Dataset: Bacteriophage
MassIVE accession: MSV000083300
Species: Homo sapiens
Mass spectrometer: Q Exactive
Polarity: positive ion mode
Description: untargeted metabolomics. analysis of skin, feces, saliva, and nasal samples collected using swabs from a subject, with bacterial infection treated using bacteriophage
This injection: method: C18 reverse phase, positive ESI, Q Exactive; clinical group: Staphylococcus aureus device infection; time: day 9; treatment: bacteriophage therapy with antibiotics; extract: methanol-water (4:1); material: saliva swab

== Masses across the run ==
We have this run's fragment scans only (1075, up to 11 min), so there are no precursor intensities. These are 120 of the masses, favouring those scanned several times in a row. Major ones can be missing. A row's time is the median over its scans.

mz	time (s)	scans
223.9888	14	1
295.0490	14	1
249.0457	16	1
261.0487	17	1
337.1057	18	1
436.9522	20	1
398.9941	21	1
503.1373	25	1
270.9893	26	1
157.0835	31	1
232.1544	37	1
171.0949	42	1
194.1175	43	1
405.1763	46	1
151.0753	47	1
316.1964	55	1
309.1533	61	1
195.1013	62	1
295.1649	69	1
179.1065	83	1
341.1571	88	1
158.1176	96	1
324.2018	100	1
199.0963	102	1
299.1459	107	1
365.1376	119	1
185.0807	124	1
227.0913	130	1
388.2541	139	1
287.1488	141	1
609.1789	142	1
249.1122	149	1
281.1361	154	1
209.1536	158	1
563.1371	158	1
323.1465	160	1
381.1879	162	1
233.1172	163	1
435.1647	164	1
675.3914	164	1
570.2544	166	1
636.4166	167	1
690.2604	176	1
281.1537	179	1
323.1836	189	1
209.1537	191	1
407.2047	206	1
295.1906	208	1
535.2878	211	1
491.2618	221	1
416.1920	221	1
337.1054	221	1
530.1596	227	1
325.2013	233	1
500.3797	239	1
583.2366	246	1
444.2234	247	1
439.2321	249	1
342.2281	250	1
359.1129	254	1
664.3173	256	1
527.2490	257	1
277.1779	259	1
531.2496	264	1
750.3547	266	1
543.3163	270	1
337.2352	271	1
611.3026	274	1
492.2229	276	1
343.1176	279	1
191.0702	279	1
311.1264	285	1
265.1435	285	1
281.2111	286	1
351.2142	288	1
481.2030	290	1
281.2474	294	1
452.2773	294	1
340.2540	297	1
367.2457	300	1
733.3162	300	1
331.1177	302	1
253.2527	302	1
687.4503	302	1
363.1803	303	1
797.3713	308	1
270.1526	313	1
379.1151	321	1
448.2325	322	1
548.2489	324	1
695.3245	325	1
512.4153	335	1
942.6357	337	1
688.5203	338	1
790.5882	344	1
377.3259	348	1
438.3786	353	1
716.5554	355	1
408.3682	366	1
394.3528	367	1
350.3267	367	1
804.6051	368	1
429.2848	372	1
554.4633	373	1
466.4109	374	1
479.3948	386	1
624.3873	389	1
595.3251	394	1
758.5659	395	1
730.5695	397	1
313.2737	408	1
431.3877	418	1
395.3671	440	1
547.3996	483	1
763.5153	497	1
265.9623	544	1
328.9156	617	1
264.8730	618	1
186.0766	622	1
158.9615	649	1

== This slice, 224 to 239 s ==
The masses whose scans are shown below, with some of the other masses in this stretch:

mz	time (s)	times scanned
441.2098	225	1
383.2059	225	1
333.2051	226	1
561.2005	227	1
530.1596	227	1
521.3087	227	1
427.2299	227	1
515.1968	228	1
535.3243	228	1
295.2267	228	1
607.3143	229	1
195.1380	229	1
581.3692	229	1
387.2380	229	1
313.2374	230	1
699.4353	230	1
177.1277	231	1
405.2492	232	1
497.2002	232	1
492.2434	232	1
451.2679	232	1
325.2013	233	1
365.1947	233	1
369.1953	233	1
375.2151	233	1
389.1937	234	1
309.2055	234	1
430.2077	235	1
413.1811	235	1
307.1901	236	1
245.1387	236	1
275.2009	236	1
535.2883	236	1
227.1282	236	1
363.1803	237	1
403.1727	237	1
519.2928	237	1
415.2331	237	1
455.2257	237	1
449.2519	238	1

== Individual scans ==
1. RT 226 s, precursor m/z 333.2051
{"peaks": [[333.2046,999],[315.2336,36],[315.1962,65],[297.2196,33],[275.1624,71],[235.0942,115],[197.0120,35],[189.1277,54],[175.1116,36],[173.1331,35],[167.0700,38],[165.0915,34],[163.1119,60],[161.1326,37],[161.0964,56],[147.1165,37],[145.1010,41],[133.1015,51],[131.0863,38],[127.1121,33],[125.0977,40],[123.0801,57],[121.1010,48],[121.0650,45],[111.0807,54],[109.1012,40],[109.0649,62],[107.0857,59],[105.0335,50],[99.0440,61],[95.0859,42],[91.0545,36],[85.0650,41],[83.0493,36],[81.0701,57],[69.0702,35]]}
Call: Best ion formula, uncertain: C20H29O4+. A better scan would help confirm this.
Peak assignments:
- 69.0702 = C5H9+
- 81.0701 = C6H9+
- 83.0493 = C5H7O+
- 85.0650 = C5H9O+
- 91.0545 = C7H7+
- 95.0859 = C7H11+
- 99.0440 = C5H7O2+
- 105.0335 = C7H5O+
- 107.0857 = C8H11+
- 109.0649 = C7H9O+
- 109.1012 = C8H13+
- 111.0807 = C7H11O+
- 121.0650 = C8H9O+
- 121.1010 = C9H13+
- 123.0801 = C8H11O+
- 127.1121 = C8H15O+
- 131.0863 = C10H11+
- 133.1015 = C10H13+
- 145.1010 = C11H13+
- 147.1165 = C11H15+
- 161.0964 = C11H13O+
- 161.1326 = C12H17+
- 163.1119 = C11H15O+
- 165.0915 = C10H13O2+
- 167.0700 = C9H11O3+
- 173.1331 = C13H17+
- 175.1116 = C12H15O+
- 189.1277 = C13H17O+
- 315.1962 = C20H27O3+ (H2O lost)
- 333.2046 = precursor

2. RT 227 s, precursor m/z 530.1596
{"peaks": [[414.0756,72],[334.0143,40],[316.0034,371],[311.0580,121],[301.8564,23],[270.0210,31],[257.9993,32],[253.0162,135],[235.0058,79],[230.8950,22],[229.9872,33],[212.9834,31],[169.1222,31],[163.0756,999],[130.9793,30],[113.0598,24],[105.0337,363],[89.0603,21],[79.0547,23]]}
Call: Formula candidates: C25H28N3O8S+ 0.12.

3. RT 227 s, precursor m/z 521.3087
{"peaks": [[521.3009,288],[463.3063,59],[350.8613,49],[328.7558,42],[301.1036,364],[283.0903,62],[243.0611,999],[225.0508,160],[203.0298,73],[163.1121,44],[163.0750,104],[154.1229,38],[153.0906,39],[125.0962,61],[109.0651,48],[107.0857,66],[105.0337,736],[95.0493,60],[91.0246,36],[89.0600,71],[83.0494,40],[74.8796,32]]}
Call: Fragments with one fitting formula: 125.0962 C8H13O+, 107.0857 C8H11+, 95.0493 C6H7O+, 89.0600 C4H9O2+.

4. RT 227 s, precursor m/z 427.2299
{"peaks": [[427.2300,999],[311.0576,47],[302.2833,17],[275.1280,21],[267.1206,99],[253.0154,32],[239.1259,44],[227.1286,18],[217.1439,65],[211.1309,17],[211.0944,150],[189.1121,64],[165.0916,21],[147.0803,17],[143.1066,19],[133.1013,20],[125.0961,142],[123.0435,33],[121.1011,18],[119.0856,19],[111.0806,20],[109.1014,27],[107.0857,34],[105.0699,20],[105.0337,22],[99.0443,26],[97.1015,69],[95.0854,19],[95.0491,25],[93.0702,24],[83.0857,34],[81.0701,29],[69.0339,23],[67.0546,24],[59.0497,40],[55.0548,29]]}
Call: Best ion formula, uncertain: C20H36NaO8+.
Peak assignments:
- 55.0548 = C4H7+
- 59.0497 = C3H7O+
- 67.0546 = C5H7+
- 69.0339 = C4H5O+
- 81.0701 = C6H9+
- 83.0857 = C6H11+
- 93.0702 = C7H9+
- 95.0491 = C6H7O+
- 95.0854 = C7H11+
- 97.1015 = C7H13+
- 99.0443 = C5H7O2+
- 105.0337 = C7H5O+
- 105.0699 = C8H9+
- 107.0857 = C8H11+
- 109.1014 = C8H13+
- 111.0806 = C7H11O+
- 119.0856 = C9H11+
- 121.1011 = C9H13+
- 123.0435 = C7H7O2+
- 125.0961 = C8H13O+
- 133.1013 = C10H13+
- 143.1066 = C8H15O2+
- 147.0803 = C10H11O+
- 165.0916 = C10H13O2+
- 189.1121 = C9H17O4+
- 211.0944 = C9H16NaO4+
- 211.1309 = C10H20NaO3+
- 217.1439 = C11H21O4+
- 227.1286 = C12H19O4+
- 239.1259 = C11H20NaO4+
- 267.1206 = C12H20NaO5+
- 427.2300 = precursor

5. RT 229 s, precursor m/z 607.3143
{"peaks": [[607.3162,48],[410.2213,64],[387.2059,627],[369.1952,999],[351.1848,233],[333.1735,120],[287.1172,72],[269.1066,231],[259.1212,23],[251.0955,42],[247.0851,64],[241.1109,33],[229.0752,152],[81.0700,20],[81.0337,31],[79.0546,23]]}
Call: Ion C33H43N4O7+, likely [M+H]+ of C33H42N4O7; structure open. A better scan would help confirm this.
Peak assignments:
- 269.1066 = C19H13N2+
- 287.1172 = C19H15N2O+
- 333.1735 = C22H23NO2+•
- 351.1848 = C25H23N2+
- 369.1952 = C25H25N2O+
- 387.2059 = C25H27N2O2+
- 607.3162 = precursor

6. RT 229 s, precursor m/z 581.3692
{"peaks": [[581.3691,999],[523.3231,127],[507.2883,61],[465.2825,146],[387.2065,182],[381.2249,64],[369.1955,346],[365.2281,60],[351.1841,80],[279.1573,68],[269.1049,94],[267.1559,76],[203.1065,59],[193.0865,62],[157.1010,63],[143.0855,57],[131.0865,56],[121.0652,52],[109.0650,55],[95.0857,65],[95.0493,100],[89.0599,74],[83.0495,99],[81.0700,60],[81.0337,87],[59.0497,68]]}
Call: Best ion formula, uncertain: C32H53O9+. A better scan would help confirm this.

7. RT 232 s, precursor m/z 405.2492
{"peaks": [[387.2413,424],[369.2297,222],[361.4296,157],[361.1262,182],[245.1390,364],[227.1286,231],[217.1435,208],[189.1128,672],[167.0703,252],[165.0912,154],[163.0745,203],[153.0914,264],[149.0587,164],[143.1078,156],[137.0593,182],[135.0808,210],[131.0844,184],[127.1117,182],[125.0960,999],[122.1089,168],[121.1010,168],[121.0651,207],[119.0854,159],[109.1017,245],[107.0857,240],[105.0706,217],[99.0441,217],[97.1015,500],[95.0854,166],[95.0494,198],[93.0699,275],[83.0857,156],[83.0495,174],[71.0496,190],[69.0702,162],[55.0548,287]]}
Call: Best ion formula, uncertain: C20H37O8+.
Peak assignments:
- 55.0548 = C4H7+
- 69.0702 = C5H9+
- 71.0496 = C4H7O+
- 83.0495 = C5H7O+
- 83.0857 = C6H11+
- 93.0699 = C7H9+
- 95.0494 = C6H7O+
- 95.0854 = C7H11+
- 97.1015 = C7H13+
- 99.0441 = C5H7O2+
- 105.0706 = C8H9+
- 107.0857 = C8H11+
- 109.1017 = C8H13+
- 119.0854 = C9H11+
- 121.0651 = C8H9O+
- 121.1010 = C9H13+
- 125.0960 = C8H13O+
- 127.1117 = C8H15O+
- 135.0808 = C9H11O+
- 137.0593 = C8H9O2+
- 143.1078 = C8H15O2+
- 153.0914 = C9H13O2+
- 163.0745 = C10H11O2+
- 165.0912 = C10H13O2+
- 167.0703 = C9H11O3+
- 189.1128 = C9H17O4+
- 217.1435 = C11H21O4+
- 227.1286 = C12H19O4+
- 245.1390 = C12H21O5+

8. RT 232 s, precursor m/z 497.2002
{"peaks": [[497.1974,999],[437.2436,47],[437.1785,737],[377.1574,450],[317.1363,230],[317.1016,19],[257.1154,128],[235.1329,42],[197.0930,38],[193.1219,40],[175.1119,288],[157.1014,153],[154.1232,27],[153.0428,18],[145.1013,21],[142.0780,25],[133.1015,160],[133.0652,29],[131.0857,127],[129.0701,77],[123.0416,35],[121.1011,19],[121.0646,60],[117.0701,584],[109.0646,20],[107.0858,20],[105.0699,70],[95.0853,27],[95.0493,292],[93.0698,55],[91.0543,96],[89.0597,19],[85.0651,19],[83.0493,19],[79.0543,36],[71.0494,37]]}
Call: Ion C22H34NaO11+, likely [M+Na]+ of C22H34O11; structure open.
Peak assignments:
- 71.0494 = C4H7O+
- 79.0543 = C6H7+
- 91.0543 = C7H7+
- 93.0698 = C7H9+
- 95.0493 = C6H7O+
- 105.0699 = C8H9+
- 117.0701 = C9H9+
- 121.0646 = C8H9O+
- 123.0416 = C5H8NaO2+
- 129.0701 = C10H9+
- 131.0857 = C10H11+
- 133.1015 = C10H13+
- 157.1014 = C12H13+
- 175.1119 = C12H15O+
- 193.1219 = C12H17O2+
- 197.0930 = C12H14NaO+
- 235.1329 = C14H19O3+
- 257.1154 = C14H18NaO3+
- 317.1363 = C16H22NaO5+
- 377.1574 = C18H26NaO7+
- 437.1785 = C20H30NaO9+ (C2H4O2 lost)
- 497.1974 = precursor

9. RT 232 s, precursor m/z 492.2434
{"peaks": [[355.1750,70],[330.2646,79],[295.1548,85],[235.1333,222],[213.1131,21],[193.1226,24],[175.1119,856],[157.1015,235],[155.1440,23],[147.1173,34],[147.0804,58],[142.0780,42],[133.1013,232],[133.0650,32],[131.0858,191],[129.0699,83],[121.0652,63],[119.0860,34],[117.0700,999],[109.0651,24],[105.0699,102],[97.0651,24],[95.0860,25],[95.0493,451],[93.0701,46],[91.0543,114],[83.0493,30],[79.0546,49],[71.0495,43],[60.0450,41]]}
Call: Comes out with scan 8, and the two masses fit one molecule, C22H34O11, as [M+Na]+ there and [M+NH4]+ here. That would make the ion C22H38NO11+.
Peak assignments:
- 71.0495 = C4H7O+
- 79.0546 = C6H7+
- 91.0543 = C7H7+
- 93.0701 = C7H9+
- 95.0493 = C6H7O+
- 105.0699 = C8H9+
- 117.0700 = C9H9+
- 121.0652 = C8H9O+
- 129.0699 = C10H9+
- 131.0858 = C10H11+
- 133.1013 = C10H13+
- 147.0804 = C10H11O+
- 157.1015 = C12H13+
- 175.1119 = C12H15O+
- 235.1333 = C14H19O3+
- 295.1548 = C16H23O5+
- 330.2646 = C18H36NO4+
- 355.1750 = C18H27O7+

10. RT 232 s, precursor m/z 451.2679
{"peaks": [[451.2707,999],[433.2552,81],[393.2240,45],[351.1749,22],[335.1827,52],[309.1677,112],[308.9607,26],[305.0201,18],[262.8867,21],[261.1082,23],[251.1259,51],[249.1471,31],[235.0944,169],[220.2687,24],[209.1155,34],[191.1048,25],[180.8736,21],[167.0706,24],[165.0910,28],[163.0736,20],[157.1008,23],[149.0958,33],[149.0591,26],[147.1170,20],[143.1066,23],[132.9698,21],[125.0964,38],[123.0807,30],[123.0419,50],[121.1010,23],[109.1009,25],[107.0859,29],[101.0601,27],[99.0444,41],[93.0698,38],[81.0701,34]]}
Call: Fragments with one fitting formula: 167.0706 C9H11O3+, 157.1008 C12H13+, 147.1170 C11H15+, 143.1066 C8H15O2+, 125.0964 C8H13O+, 123.0807 C8H11O+, 121.1010 C9H13+, 109.1009 C8H13+, 107.0859 C8H11+, 101.0601 C5H9O2+, 99.0444 C5H7O2+, 93.0698 C7H9+, 81.0701 C6H9+. Formula candidates: C23H40NaO7+ 0.12.

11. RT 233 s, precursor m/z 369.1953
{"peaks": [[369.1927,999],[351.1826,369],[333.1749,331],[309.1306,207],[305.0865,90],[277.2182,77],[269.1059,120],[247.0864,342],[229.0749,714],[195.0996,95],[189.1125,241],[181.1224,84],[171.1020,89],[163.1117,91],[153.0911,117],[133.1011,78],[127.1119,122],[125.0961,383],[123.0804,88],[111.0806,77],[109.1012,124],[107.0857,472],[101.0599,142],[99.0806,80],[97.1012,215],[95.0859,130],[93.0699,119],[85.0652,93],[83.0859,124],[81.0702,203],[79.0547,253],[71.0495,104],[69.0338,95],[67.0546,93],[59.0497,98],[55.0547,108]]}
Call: Mass differences fit 2 H2O to 333.1749. Fragments with one fitting formula: 171.1020 C9H15O3+, 163.1117 C11H15O+, 133.1011 C10H13+, 127.1119 C8H15O+, 125.0961 C8H13O+, 123.0804 C8H11O+, 111.0806 C7H11O+, 109.1012 C8H13+, 107.0857 C8H11+, 101.0599 C5H9O2+, 99.0806 C6H11O+, 97.1012 C7H13+, 95.0859 C7H11+, 93.0699 C7H9+, 85.0652 C5H9O+, 83.0859 C6H11+, 81.0702 C6H9+, 79.0547 C6H7+, 71.0495 C4H7O+, 69.0338 C4H5O+, 67.0546 C5H7+, 59.0497 C3H7O+, 55.0547 C4H7+. Formula candidates: C17H29N4O3S+ 0.29; C16H35O5P2+ 0.21.

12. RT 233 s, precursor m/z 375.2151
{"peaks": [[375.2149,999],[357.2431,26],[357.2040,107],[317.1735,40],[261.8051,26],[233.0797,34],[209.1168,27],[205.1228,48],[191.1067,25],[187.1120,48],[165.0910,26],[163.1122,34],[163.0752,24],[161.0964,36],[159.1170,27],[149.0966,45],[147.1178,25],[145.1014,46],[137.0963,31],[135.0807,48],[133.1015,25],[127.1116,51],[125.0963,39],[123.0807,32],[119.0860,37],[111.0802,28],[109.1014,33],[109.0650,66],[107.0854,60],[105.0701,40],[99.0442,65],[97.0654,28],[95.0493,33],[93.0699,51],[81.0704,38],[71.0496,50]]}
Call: Ion C20H32NaO5+, likely [M+Na]+ of C20H32O5; structure open. A better scan would help confirm this.
Peak assignments:
- 71.0496 = C4H7O+
- 81.0704 = C6H9+
- 93.0699 = C7H9+
- 95.0493 = C6H7O+
- 97.0654 = C6H9O+
- 99.0442 = C5H7O2+
- 105.0701 = C8H9+
- 107.0854 = C8H11+
- 109.0650 = C7H9O+
- 109.1014 = C8H13+
- 111.0802 = C7H11O+
- 119.0860 = C9H11+
- 123.0807 = C8H11O+
- 125.0963 = C8H13O+
- 127.1116 = C8H15O+
- 133.1015 = C10H13+
- 135.0807 = C9H11O+
- 137.0963 = C9H13O+
- 145.1014 = C11H13+
- 147.1178 = C11H15+
- 149.0966 = C10H13O+
- 159.1170 = C12H15+
- 161.0964 = C11H13O+
- 163.0752 = C10H11O2+
- 163.1122 = C11H15O+
- 165.0910 = C10H13O2+
- 187.1120 = C13H15O+
- 191.1067 = C12H15O2+
- 205.1228 = C13H17O2+
- 209.1168 = C12H17O3+
- 317.1735 = C17H26NaO4+ (C3H6O lost)
- 357.2040 = C20H30NaO4+ (H2O lost)
- 375.2149 = precursor

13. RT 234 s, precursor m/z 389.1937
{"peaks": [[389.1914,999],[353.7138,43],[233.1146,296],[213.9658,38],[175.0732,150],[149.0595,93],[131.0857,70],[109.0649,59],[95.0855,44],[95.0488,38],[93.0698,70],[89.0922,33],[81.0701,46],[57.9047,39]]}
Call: Fragments with one fitting formula: 131.0857 C10H11+, 109.0649 C7H9O+, 95.0855 C7H11+, 93.0698 C7H9+, 81.0701 C6H9+. Formula candidates: C20H30NaO6+ 0.29.

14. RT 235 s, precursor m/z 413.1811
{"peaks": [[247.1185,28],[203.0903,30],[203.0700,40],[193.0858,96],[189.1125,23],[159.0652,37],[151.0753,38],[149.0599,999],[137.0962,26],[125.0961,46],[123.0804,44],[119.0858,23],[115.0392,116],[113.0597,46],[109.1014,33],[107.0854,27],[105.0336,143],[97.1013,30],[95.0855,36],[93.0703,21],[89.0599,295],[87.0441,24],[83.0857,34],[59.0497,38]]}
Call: Ion C20H29O9+, likely [M+H]+ of C20H28O9; structure open. Likely class: Benzene and substituted derivatives.
Peak assignments:
- 89.0599 = C4H9O2+
- 105.0336 = C7H5O+
- 113.0597 = C6H9O2+
- 115.0392 = C5H7O3+
- 123.0804 = C8H11O+
- 125.0961 = C8H13O+
- 149.0599 = C9H9O2+
- 193.0858 = C11H13O3+
- 203.0700 = C12H11O3+

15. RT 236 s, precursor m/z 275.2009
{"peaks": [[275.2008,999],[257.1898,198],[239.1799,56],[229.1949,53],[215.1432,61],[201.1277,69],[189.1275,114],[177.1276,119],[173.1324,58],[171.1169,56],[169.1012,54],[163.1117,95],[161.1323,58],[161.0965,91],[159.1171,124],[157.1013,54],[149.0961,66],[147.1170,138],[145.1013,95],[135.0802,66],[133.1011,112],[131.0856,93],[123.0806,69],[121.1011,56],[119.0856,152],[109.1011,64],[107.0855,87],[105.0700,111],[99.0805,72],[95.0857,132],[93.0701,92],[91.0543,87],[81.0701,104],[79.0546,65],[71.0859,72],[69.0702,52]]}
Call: Ion formula C18H27O2+; adduct and structure open.
Peak assignments:
- 69.0702 = C5H9+
- 71.0859 = C5H11+
- 79.0546 = C6H7+
- 81.0701 = C6H9+
- 91.0543 = C7H7+
- 93.0701 = C7H9+
- 95.0857 = C7H11+
- 99.0805 = C6H11O+
- 105.0700 = C8H9+
- 107.0855 = C8H11+
- 109.1011 = C8H13+
- 119.0856 = C9H11+
- 121.1011 = C9H13+
- 123.0806 = C8H11O+
- 131.0856 = C10H11+
- 133.1011 = C10H13+
- 135.0802 = C9H11O+
- 145.1013 = C11H13+
- 147.1170 = C11H15+
- 149.0961 = C10H13O+
- 157.1013 = C12H13+
- 159.1171 = C12H15+
- 161.0965 = C11H13O+
- 161.1323 = C12H17+
- 163.1117 = C11H15O+
- 171.1169 = C13H15+
- 173.1324 = C13H17+
- 177.1276 = C12H17O+ (C6H10O lost)
- 189.1275 = C13H17O+ (C5H10O lost)
- 201.1277 = C14H17O+ (C4H10O lost)
- 215.1432 = C15H19O+ (C3H8O lost)
- 229.1949 = C17H25+ (CH2O2 lost)
- 239.1799 = C18H23+ (2 H2O lost)
- 257.1898 = C18H25O+ (H2O lost)
- 275.2008 = precursor

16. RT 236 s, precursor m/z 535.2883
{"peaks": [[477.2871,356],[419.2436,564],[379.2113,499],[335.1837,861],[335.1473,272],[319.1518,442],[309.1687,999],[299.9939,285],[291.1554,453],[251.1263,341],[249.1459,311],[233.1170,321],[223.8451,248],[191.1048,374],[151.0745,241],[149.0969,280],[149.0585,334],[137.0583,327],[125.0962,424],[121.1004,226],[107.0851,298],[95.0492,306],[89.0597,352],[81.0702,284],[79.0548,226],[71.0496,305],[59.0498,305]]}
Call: Fragments with one fitting formula: 125.0962 C8H13O+, 107.0851 C8H11+, 95.0492 C6H7O+, 89.0597 C4H9O2+, 81.0702 C6H9+, 79.0548 C6H7+, 71.0496 C4H7O+, 59.0498 C3H7O+. Often a marker: 89.0597 (polyethylene glycol unit); isomers are possible.

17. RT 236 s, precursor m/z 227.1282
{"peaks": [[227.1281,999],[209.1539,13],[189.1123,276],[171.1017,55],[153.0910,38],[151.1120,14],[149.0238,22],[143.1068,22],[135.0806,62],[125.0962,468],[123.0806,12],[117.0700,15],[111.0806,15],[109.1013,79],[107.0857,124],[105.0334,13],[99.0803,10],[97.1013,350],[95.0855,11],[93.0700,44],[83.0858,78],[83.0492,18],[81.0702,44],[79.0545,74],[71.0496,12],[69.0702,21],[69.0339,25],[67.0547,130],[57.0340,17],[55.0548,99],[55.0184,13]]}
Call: Ion formula C12H19O4+; adduct and structure open.
Peak assignments:
- 55.0548 = C4H7+
- 67.0547 = C5H7+
- 69.0339 = C4H5O+
- 69.0702 = C5H9+
- 79.0545 = C6H7+
- 81.0702 = C6H9+
- 83.0858 = C6H11+
- 93.0700 = C7H9+
- 97.1013 = C7H13+
- 107.0857 = C8H11+
- 109.1013 = C8H13+
- 125.0962 = C8H13O+
- 135.0806 = C9H11O+ (C3H8O3 lost)
- 143.1068 = C8H15O2+ (C4H4O2 lost)
- 153.0910 = C9H13O2+ (C3H6O2 lost)
- 171.1017 = C9H15O3+ (C3H4O lost)
- 189.1123 = C9H17O4+ (C3H2 lost)
- 227.1281 = precursor

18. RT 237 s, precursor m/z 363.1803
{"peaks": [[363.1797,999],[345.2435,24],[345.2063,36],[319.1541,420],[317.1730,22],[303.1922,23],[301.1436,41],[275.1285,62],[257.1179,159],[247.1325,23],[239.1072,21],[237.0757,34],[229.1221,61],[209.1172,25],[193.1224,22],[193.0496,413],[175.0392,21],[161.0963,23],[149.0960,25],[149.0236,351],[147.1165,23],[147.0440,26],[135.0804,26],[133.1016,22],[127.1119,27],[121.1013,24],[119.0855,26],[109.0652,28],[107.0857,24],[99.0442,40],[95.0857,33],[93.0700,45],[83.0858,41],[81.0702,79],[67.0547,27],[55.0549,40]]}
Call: Ion formula C20H27O6+; adduct and structure open.
Peak assignments:
- 55.0549 = C4H7+
- 67.0547 = C5H7+
- 81.0702 = C6H9+
- 83.0858 = C6H11+
- 93.0700 = C7H9+
- 95.0857 = C7H11+
- 99.0442 = C5H7O2+
- 107.0857 = C8H11+
- 109.0652 = C7H9O+
- 119.0855 = C9H11+
- 121.1013 = C9H13+
- 127.1119 = C8H15O+
- 133.1016 = C10H13+
- 135.0804 = C9H11O+
- 147.0440 = C9H7O2+
- 147.1165 = C11H15+
- 149.0236 = C8H5O3+
- 149.0960 = C10H13O+
- 161.0963 = C11H13O+
- 175.0392 = C10H7O3+
- 193.0496 = C10H9O4+
- 193.1224 = C12H17O2+
- 209.1172 = C12H17O3+
- 229.1221 = C15H17O2+
- 237.0757 = C12H13O5+
- 247.1325 = C15H19O3+
- 257.1179 = C16H17O3+
- 275.1285 = C16H19O4+ (C4H8O2 lost)
- 301.1436 = C18H21O4+ (C2H6O2 lost)
- 319.1541 = C18H23O5+ (C2H4O lost)
- 363.1797 = precursor

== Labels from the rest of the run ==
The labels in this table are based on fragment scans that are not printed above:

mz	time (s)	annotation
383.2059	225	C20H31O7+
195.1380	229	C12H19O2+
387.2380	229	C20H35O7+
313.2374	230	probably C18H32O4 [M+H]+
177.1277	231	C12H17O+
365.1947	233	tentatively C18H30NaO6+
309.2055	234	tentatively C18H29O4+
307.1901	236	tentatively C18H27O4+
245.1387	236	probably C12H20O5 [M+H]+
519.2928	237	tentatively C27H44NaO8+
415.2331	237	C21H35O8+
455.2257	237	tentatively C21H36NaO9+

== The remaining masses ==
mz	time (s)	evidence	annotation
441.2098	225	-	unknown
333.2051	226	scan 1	tentatively C20H29O4+
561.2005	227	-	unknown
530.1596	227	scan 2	unknown
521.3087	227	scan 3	unknown
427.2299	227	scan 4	tentatively C20H36NaO8+
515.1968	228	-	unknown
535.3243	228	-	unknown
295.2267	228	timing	probably [M+H-H2O]+ of the molecule that gives 313.2374 (C18H32O4)
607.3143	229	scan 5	probably C33H42N4O7 [M+H]+
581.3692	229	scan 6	tentatively C32H53O9+
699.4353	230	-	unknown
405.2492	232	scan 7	tentatively C20H37O8+
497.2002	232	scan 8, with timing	probably [M+Na]+ of the molecule that gives 492.2434 (C22H34O11)
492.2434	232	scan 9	probably C22H34O11 [M+NH4]+
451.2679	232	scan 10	unknown
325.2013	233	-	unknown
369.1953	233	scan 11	unknown
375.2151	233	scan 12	probably C20H32O5 [M+Na]+
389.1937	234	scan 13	unknown
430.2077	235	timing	probably [M+NH4]+ of the molecule that gives 413.1811 (C20H28O9)
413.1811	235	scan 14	probably C20H28O9 [M+H]+
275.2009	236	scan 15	C18H27O2+
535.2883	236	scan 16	unknown
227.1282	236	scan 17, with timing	probably [M+H-H2O]+ of the molecule that gives 245.1387 (C12H20O5)
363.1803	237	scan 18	C20H27O6+
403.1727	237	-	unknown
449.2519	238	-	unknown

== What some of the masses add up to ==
- At 230 s, 2 masses probably come from one molecule, C18H32O4: 313.2374 [M+H]+ and 295.2267 [M+H-H2O]+.
- At 232 s, 2 masses probably come from one molecule, C22H34O11: 492.2434 [M+NH4]+ and 497.2002 [M+Na]+.
- At 235 s, 2 masses probably come from one molecule, C20H28O9: 413.1811 [M+H]+ and 430.2077 [M+NH4]+.
- At 236 s, 2 masses probably come from one molecule, C12H20O5: 245.1387 [M+H]+ and 227.1282 [M+H-H2O]+.